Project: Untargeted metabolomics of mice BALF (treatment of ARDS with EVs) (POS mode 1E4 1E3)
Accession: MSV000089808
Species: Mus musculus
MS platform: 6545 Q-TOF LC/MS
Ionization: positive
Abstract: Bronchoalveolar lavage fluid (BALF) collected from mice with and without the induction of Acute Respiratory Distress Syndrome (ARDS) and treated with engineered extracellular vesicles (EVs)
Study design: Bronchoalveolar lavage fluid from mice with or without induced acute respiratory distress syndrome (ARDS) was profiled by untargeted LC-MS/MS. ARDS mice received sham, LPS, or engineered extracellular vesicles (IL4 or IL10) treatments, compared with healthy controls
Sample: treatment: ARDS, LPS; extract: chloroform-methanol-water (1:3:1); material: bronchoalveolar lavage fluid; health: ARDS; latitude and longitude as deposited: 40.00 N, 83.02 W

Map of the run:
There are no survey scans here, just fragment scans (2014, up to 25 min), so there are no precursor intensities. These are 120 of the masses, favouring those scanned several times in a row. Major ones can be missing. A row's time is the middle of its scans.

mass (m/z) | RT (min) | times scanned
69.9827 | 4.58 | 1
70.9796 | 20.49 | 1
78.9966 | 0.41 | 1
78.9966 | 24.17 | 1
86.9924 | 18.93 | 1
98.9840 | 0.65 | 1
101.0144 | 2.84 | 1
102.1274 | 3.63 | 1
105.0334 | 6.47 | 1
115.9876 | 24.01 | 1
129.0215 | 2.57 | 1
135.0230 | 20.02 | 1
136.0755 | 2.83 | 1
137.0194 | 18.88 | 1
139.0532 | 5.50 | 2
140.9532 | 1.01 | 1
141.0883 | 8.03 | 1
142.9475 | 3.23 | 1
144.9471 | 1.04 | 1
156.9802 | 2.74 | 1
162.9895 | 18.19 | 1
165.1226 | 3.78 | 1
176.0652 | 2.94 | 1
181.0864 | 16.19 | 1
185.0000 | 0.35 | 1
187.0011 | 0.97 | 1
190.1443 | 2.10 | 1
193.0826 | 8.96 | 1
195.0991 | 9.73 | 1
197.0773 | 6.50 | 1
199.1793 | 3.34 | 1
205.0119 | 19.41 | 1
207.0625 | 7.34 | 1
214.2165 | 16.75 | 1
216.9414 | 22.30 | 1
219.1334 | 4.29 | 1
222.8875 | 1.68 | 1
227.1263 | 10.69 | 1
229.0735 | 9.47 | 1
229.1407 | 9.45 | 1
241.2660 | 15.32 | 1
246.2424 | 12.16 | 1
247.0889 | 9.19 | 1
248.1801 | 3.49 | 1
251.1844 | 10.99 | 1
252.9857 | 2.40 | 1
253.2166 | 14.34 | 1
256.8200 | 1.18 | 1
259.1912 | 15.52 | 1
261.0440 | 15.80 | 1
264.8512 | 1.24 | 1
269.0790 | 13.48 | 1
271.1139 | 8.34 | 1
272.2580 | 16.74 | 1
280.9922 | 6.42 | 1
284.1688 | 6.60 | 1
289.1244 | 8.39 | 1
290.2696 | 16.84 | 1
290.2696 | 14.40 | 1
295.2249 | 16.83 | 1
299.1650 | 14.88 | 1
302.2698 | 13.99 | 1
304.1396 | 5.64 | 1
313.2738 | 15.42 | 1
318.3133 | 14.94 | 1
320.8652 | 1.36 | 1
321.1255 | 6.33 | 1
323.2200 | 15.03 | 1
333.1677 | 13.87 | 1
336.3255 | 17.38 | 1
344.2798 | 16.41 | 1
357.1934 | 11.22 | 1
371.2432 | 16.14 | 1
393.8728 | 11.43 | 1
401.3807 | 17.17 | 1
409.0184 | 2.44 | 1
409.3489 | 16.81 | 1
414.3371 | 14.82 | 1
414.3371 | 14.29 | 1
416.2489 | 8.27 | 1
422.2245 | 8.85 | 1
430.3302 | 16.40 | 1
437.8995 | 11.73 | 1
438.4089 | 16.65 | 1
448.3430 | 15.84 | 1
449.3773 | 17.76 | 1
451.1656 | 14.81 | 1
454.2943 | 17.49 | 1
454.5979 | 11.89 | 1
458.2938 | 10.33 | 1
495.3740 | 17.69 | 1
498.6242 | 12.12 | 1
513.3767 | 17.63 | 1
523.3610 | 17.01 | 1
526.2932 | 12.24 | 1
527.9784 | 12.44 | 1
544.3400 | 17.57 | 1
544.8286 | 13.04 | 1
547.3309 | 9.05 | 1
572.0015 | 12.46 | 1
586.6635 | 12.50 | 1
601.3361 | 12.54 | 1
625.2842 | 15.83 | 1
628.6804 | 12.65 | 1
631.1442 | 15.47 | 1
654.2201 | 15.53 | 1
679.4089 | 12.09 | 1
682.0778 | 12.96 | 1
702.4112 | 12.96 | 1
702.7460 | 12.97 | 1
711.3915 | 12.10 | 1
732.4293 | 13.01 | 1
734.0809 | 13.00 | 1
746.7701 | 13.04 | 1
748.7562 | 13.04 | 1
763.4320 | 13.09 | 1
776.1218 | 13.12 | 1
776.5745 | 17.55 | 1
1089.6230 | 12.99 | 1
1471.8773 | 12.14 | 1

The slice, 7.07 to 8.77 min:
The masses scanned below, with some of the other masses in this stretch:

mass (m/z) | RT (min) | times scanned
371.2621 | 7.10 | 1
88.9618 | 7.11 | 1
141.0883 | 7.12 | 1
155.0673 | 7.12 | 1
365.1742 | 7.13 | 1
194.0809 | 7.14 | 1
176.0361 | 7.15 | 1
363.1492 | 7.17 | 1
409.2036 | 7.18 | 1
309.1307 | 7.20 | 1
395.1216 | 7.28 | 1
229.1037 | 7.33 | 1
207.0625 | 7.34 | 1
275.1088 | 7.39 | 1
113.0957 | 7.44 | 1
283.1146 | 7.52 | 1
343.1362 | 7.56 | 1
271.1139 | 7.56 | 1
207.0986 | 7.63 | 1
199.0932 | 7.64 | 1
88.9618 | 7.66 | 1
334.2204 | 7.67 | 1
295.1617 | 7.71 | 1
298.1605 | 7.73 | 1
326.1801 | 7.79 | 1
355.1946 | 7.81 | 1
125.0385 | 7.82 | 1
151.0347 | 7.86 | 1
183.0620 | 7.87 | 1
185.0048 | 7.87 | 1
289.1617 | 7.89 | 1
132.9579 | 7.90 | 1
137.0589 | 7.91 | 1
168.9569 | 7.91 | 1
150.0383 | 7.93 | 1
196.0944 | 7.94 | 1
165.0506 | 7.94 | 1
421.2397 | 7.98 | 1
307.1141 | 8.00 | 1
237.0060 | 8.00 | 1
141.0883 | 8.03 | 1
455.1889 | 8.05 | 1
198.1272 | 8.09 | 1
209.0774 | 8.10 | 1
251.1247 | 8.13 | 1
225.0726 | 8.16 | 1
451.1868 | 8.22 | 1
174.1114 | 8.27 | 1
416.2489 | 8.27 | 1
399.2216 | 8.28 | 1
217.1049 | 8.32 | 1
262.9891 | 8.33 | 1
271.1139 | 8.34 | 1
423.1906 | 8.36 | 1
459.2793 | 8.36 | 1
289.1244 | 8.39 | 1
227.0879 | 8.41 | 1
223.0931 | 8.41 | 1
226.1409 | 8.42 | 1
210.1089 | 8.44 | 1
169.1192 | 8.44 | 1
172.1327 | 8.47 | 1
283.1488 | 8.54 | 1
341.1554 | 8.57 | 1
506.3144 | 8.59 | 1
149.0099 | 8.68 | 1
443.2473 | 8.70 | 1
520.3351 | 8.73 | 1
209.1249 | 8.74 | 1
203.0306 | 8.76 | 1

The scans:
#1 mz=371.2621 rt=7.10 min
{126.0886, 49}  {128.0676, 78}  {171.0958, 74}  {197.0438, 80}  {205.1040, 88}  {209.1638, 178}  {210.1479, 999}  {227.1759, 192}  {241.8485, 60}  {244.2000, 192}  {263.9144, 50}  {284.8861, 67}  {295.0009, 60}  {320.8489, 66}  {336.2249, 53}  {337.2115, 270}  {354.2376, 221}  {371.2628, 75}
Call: Best ion formula, uncertain: C18H35N4O4+. This scan alone may not settle the call. Confidence 0.72.
Peak assignments:
  209.1638 C12H21N2O+
  210.1479 C12H20NO2+
  227.1759 C12H23N2O2+
  244.2000 C12H26N3O2+
  336.2249 C18H30N3O3+ loss of H2O + NH3
  354.2376 C18H32N3O4+ loss of NH3
  371.2628 C18H35N4O4+ (precursor)
Chance of each structure for C18H34N4O4 [M+H]+:
  N'-[6-[(6-amino-6-oxohexanoyl)amino]hexyl]hexanediamide, NC(=O)CCCCC(=O)NCCCCCCNC(=O)CCCCC(N)=O 47%
  none of these 53%

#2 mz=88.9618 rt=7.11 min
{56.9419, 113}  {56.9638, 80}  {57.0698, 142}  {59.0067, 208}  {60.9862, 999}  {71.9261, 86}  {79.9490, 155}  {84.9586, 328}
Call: Reads as inorganic or metal-containing ion. Confidence 0.80.

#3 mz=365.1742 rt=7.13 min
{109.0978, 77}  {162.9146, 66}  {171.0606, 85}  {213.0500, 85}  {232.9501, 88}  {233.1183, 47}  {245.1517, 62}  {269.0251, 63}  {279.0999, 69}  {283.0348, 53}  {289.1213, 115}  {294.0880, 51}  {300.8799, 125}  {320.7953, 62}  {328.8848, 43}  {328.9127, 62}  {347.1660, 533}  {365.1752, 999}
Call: Best ion formula, uncertain: C23H25O4+. Confidence 0.53.
Peak assignments:
  233.1183 C14H17O3+
  245.1517 C16H21O2+
  279.0999 C18H15O3+ loss of C5H10O
  289.1213 C20H17O2+ loss of C3H8O2
  347.1660 C23H23O3+ loss of H2O
  365.1752 C23H25O4+ (precursor)

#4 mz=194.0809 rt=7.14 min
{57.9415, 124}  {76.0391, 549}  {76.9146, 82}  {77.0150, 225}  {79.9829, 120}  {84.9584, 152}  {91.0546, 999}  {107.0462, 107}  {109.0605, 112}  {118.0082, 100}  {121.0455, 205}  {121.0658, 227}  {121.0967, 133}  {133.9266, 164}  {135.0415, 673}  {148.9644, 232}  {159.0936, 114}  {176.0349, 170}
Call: C10H12NO3+; most likely C10H11NO3 as [M+H]+. No structure assigned. Some main peaks are unassigned, so the spectrum may be mixed.

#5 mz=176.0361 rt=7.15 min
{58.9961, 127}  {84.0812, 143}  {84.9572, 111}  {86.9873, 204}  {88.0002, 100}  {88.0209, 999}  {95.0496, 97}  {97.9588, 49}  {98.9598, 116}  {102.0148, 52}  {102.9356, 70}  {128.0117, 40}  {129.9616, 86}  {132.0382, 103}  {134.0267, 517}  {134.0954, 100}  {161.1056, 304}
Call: C6H10NO3S+; most likely C6H9NO3S as [M+H]+. No structure assigned. This scan alone may not settle the call. Confidence 0.72.
Peak assignments:
  58.9961 C2H3S+
  84.0812 C5H10N+ loss of CO3S
  88.0209 C3H6NS+ loss of C3H4O3
  95.0496 C6H7O+ loss of H3NO2S
  134.0267 C4H8NO2S+ loss of C2H2O
Chance of each structure for C6H9NO3S [M+H]+:
  CC(=O)N1CSCC1C(=O)O 32%
  N-Acetyl-thiaproline, CC(=O)N1CCSC1C(=O)O 10%
  none of these 58%

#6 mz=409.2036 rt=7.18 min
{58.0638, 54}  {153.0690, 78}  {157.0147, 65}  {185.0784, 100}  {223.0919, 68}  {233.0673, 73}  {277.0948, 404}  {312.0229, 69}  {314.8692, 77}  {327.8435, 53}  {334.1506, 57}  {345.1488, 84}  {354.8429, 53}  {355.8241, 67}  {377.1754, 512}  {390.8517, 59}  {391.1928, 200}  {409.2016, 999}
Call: Losses from the precursor: H2O to 391.1928, CH4O to 377.1754.

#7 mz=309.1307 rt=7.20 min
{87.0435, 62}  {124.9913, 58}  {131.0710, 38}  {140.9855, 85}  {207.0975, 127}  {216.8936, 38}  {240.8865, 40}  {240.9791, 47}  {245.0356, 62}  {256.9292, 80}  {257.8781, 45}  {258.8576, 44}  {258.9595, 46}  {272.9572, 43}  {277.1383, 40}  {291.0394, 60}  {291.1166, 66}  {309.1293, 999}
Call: No annotation.

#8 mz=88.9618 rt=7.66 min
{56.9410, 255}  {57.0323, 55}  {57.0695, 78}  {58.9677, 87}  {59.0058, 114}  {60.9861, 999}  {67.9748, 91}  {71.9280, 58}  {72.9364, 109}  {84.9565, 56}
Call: Reads as inorganic or metal-containing ion. Confidence 0.80.

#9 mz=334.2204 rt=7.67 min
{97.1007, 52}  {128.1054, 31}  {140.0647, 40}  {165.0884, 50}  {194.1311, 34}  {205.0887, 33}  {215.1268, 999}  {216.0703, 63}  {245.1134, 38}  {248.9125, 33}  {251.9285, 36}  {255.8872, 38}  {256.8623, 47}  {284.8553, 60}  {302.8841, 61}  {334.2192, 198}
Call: Formula candidates: C16H32NO6+ 0.15.

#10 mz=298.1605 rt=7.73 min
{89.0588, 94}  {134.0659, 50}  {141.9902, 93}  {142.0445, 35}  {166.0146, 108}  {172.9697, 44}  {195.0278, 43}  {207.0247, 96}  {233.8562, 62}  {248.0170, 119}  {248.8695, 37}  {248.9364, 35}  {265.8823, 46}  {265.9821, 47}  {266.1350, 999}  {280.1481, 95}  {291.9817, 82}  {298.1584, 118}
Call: Losses from the precursor: CH4O to 266.1350.

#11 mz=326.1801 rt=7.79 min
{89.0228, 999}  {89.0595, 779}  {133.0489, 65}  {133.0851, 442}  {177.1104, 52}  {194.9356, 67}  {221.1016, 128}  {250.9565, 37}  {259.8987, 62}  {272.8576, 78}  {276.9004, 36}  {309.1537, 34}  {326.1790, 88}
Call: Likely 1,3,6,9,12,15,18-heptaoxacycloicosan-2-one, O=C1OCCOCCOCCOCCOCCOCCO1 (C13H24O8, [M+NH4]+). Confidence 0.72.
Peak assignments:
  89.0228 C3H5O3+
  89.0595 C4H9O2+
  133.0489 C5H9O4+
  133.0851 C6H13O3+
  177.1104 C8H17O4+
  221.1016 C9H17O6+
  326.1790 C13H28NO8+ (precursor)
Chance of each structure for C13H24O8 [M+NH4]+:
  1,3,6,9,12,15,18-heptaoxacycloicosan-2-one, O=C1OCCOCCOCCOCCOCCOCCO1 72%
  none of these 28%

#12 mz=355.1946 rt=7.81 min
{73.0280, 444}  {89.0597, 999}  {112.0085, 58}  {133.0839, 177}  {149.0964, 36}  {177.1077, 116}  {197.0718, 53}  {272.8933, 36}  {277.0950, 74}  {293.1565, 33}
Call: Composition C15H31O9+; not identified further. Another ion of the same compound would help confirm this. Confidence 0.95.
Peak assignments:
  73.0280 C3H5O2+
  89.0597 C4H9O2+
  133.0839 C6H13O3+

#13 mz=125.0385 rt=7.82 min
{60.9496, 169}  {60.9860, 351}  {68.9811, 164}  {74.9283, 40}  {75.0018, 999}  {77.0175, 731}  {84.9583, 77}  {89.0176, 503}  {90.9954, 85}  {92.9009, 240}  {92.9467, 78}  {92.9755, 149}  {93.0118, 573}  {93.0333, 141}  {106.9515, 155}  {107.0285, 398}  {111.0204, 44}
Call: Probably not a sample metabolite as such: aluminium adduct ion, AlC2H10O4+. Confidence 0.68.

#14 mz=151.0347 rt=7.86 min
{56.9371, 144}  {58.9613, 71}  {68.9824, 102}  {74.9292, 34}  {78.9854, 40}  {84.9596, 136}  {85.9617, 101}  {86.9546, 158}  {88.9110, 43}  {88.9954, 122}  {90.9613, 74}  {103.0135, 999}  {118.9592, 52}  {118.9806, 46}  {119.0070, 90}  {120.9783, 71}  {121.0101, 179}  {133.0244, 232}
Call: Losses from the precursor: H2O to 133.0244. Formula candidates: C3H7N2O5+ 0.25.

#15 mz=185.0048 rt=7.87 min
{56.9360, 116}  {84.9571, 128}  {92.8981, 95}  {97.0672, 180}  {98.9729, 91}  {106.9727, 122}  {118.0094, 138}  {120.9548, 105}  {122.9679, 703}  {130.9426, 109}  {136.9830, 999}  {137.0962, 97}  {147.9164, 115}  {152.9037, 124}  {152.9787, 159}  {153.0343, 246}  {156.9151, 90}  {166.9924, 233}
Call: Reads as inorganic or metal-containing ion. Confidence 0.80.

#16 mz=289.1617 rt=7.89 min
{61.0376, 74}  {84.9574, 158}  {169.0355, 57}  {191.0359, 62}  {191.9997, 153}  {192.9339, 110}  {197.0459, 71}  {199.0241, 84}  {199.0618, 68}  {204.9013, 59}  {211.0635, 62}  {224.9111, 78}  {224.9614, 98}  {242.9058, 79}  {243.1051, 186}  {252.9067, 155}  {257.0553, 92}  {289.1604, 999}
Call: Unassigned.

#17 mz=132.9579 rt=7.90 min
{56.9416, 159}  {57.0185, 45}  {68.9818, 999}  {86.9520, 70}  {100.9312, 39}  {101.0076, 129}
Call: Reads as inorganic or metal-containing ion. Confidence 0.80.

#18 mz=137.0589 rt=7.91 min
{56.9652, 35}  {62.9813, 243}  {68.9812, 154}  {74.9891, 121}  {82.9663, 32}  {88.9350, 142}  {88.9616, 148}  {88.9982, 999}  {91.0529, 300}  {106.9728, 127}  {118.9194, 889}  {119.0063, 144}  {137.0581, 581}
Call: Best ion formula, uncertain: C8H9O2+. This scan alone may not settle the call. Some main peaks are unassigned, so the spectrum may be mixed.

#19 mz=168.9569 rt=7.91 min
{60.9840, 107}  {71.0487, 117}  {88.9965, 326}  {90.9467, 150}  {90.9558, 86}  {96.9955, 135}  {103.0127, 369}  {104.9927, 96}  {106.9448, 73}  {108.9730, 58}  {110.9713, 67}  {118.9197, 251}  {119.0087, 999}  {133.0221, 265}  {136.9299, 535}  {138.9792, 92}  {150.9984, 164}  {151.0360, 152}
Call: Reads as inorganic or metal-containing ion. This scan alone may not settle the call. Confidence 0.78.

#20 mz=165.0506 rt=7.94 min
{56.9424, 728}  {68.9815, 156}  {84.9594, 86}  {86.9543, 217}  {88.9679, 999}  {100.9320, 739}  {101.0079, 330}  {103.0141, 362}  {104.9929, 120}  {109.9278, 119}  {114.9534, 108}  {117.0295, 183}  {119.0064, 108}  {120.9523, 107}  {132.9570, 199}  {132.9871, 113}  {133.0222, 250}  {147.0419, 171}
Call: Best ion formula, uncertain: C7H10NaO3+. Another ion of the same compound would help confirm this. Some main peaks are unassigned, so the spectrum may be mixed.

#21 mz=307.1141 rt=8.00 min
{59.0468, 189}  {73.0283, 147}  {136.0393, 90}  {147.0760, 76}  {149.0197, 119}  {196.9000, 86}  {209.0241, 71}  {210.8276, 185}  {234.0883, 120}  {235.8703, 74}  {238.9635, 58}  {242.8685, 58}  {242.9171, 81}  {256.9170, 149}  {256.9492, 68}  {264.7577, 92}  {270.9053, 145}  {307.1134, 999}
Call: No annotation.

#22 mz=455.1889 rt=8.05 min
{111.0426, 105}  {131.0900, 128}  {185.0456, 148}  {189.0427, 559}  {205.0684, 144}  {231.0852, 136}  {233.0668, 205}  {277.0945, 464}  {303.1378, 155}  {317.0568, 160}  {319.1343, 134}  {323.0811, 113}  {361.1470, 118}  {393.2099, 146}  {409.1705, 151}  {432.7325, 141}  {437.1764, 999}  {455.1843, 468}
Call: Losses from the precursor: H2O to 437.1764.

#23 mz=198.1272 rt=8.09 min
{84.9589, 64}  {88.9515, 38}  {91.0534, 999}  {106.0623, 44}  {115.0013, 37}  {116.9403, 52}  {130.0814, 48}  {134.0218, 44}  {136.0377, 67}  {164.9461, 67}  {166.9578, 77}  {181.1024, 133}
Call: Composition C14H16N+; not identified further. Confidence 0.93. Likely class: Benzene and substituted derivatives. This scan alone may not settle the call.
Peak assignments:
  91.0534 C7H7+
  181.1024 C14H13+ loss of NH3

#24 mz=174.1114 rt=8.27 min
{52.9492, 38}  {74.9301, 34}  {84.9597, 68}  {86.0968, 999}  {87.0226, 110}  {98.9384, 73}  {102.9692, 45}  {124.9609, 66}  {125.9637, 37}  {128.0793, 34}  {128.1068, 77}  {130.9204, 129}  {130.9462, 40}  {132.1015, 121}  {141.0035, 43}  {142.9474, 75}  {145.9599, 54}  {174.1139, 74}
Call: C8H16NO3+; most likely C8H15NO3 as [M+H]+. No structure assigned. Confidence 0.97. Likely class: Carboxylic acids and derivatives.
Peak assignments:
  86.0968 C5H12N+ loss of C3H4O3
  128.1068 C7H14NO+ loss of CH2O2
  132.1015 C6H14NO2+ loss of C2H2O
  174.1139 C8H16NO3+ (precursor)
Chance of each structure for C8H15NO3 [M+H]+:
  N-Acetyl-allo-isoleucine, CCC(C)C(NC(C)=O)C(=O)O 25%
  N-acetyl-d-norleucine, CCCCC(NC(C)=O)C(=O)O 9%
  N-acetyl-l-leucine, CC(=O)NC(CC(C)C)C(=O)O 9%
  none of these 57%

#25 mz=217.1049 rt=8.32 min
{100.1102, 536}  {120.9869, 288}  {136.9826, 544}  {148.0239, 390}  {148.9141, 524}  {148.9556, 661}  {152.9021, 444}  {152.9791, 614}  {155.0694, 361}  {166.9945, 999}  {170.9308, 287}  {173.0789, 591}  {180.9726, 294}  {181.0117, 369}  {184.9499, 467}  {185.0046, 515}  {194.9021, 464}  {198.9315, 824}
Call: Not annotated.

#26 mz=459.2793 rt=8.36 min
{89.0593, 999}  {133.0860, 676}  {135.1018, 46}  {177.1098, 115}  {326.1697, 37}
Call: C20H42O11, seen as [M+H]+; assigned to decaethylene glycol, OCCOCCOCCOCCOCCOCCOCCOCCOCCOCCO. Confidence 0.90. Likely class: Organooxygen compounds.
Peak assignments:
  89.0593 C4H9O2+ (*CCOCCO)
  133.0860 C6H13O3+ (*CCOCCOCCO)
  135.1018 C6H15O3+ (*CCOCCOCCO)
  177.1098 C8H17O4+ (*CCOCCOCCOCCO)
Chance of each structure for C20H42O11 [M+H]+:
  decaethylene glycol, OCCOCCOCCOCCOCCOCCOCCOCCOCCOCCO 90%
  none of these 10%

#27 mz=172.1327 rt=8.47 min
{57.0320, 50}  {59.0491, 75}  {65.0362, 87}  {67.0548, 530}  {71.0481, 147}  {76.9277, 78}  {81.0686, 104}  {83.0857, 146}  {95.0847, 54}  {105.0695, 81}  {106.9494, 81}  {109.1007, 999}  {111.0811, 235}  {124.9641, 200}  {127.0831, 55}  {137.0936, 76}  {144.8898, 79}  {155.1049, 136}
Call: Composition C9H18NO2+; not identified further. Confidence 1.00.
Peak assignments:
  57.0320 C3H5O+
  59.0491 C3H7O+
  67.0548 C5H7+
  71.0481 C4H7O+
  81.0686 C6H9+ loss of C3H9NO2
  83.0857 C6H11+ loss of C3H7NO2
  95.0847 C7H11+ loss of C2H7NO2
  105.0695 C8H9+
  109.1007 C8H13+ loss of CH5NO2
  111.0811 C7H11O+ loss of C2H7NO
  155.1049 C9H15O2+ loss of NH3

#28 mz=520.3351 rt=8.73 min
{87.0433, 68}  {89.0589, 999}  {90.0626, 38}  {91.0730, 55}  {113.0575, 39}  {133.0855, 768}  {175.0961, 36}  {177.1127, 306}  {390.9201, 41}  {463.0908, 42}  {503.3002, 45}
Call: C22H46O12, [M+NH4]+: undecaethylene glycol or an isomer (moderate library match). OCCOCCOCCOCCOCCOCCOCCOCCOCCOCCOCCO. Belongs to Organooxygen compounds.
Peak assignments:
  87.0433 C4H7O2+
  89.0589 C4H9O2+
  133.0855 C6H13O3+
  175.0961 C8H15O4+
  177.1127 C8H17O4+

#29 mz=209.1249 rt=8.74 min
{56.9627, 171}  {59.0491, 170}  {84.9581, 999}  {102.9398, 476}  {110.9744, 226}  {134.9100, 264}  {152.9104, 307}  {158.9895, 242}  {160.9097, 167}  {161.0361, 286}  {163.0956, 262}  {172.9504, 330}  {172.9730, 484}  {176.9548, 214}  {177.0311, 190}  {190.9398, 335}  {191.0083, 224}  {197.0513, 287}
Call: Unassigned.

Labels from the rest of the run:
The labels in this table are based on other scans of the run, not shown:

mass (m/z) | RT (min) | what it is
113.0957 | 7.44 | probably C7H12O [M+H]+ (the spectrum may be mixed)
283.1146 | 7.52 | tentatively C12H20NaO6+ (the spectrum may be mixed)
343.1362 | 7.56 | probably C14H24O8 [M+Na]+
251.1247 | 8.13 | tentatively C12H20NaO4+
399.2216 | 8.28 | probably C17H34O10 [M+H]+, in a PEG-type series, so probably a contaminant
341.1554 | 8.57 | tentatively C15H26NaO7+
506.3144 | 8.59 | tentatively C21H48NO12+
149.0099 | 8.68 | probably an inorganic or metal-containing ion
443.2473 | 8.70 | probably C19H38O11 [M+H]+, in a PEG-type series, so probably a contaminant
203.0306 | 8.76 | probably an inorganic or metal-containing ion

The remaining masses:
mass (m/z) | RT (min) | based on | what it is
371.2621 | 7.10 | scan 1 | tentatively C18H35N4O4+
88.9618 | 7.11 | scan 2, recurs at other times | probably an inorganic or metal-containing ion (perhaps background, or a peak's tail)
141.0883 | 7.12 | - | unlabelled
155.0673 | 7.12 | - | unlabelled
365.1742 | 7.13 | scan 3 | tentatively C23H25O4+, in a PEG-type series, so probably a contaminant
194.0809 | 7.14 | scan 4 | probably C10H11NO3 [M+H]+ (the spectrum may be mixed)
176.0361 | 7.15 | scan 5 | probably C6H9NO3S [M+H]+
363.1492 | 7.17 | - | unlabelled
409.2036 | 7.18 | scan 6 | unlabelled
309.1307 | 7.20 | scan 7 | unlabelled
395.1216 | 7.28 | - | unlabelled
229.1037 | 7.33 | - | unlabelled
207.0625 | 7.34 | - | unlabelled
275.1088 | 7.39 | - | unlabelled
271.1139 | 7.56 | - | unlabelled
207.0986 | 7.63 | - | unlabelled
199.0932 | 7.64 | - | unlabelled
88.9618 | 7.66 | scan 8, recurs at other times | probably an inorganic or metal-containing ion (perhaps background, or a peak's tail)
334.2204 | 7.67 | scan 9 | unlabelled
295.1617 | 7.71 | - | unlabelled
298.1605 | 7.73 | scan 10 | unlabelled
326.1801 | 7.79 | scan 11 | likely 1,3,6,9,12,15,18-heptaoxacycloicosan-2-one, C13H24O8 [M+NH4]+, usually a lab contaminant
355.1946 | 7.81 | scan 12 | probably C15H31O9+, in a PEG-type series, so probably a contaminant
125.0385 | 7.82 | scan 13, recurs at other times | probably an aluminium adduct ion (perhaps background, or a peak's tail)
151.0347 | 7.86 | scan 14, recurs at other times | unlabelled (perhaps background, or a peak's tail)
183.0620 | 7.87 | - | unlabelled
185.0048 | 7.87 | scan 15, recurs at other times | probably an inorganic or metal-containing ion (perhaps background, or a peak's tail)
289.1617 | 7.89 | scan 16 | unlabelled
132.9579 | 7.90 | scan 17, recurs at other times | probably an inorganic or metal-containing ion (perhaps background, or a peak's tail)
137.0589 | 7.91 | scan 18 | tentatively C8H9O2+ (the spectrum may be mixed)
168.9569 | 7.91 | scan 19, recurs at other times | probably an inorganic or metal-containing ion (perhaps background, or a peak's tail)
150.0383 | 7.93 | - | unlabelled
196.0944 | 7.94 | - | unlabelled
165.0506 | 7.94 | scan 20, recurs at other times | tentatively C7H10NaO3+ (the spectrum may be mixed) (perhaps background, or a peak's tail)
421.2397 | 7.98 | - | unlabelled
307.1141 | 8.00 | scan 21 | unlabelled
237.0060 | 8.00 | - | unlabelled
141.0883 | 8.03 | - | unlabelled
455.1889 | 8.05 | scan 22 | unlabelled
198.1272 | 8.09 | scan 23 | probably C14H16N+
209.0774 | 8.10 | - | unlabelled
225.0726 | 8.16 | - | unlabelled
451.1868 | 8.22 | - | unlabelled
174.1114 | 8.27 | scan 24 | probably C8H15NO3 [M+H]+
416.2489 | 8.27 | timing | probably [M+NH4]+ of the molecule that gives 399.2216 (C17H34O10), in a PEG-type series, so probably a contaminant
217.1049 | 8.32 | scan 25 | unlabelled
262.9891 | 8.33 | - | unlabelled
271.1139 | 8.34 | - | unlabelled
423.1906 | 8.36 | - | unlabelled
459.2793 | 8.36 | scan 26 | decaethylene glycol, C20H42O11 [M+H]+, usually a lab contaminant
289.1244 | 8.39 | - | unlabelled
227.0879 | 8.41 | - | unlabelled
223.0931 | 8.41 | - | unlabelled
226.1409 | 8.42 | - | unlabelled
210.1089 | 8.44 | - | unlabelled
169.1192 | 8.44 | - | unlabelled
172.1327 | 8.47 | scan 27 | C9H18NO2+
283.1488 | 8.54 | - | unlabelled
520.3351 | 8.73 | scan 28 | tentatively undecaethylene glycol or an isomer, C22H46O12 [M+NH4]+, usually a lab contaminant
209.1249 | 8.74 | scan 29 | unlabelled

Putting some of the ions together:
- At 8.28 min, 2 masses probably come from one molecule, C17H34O10, in a PEG-type series, so probably a contaminant: 399.2216 [M+H]+ and 416.2489 [M+NH4]+.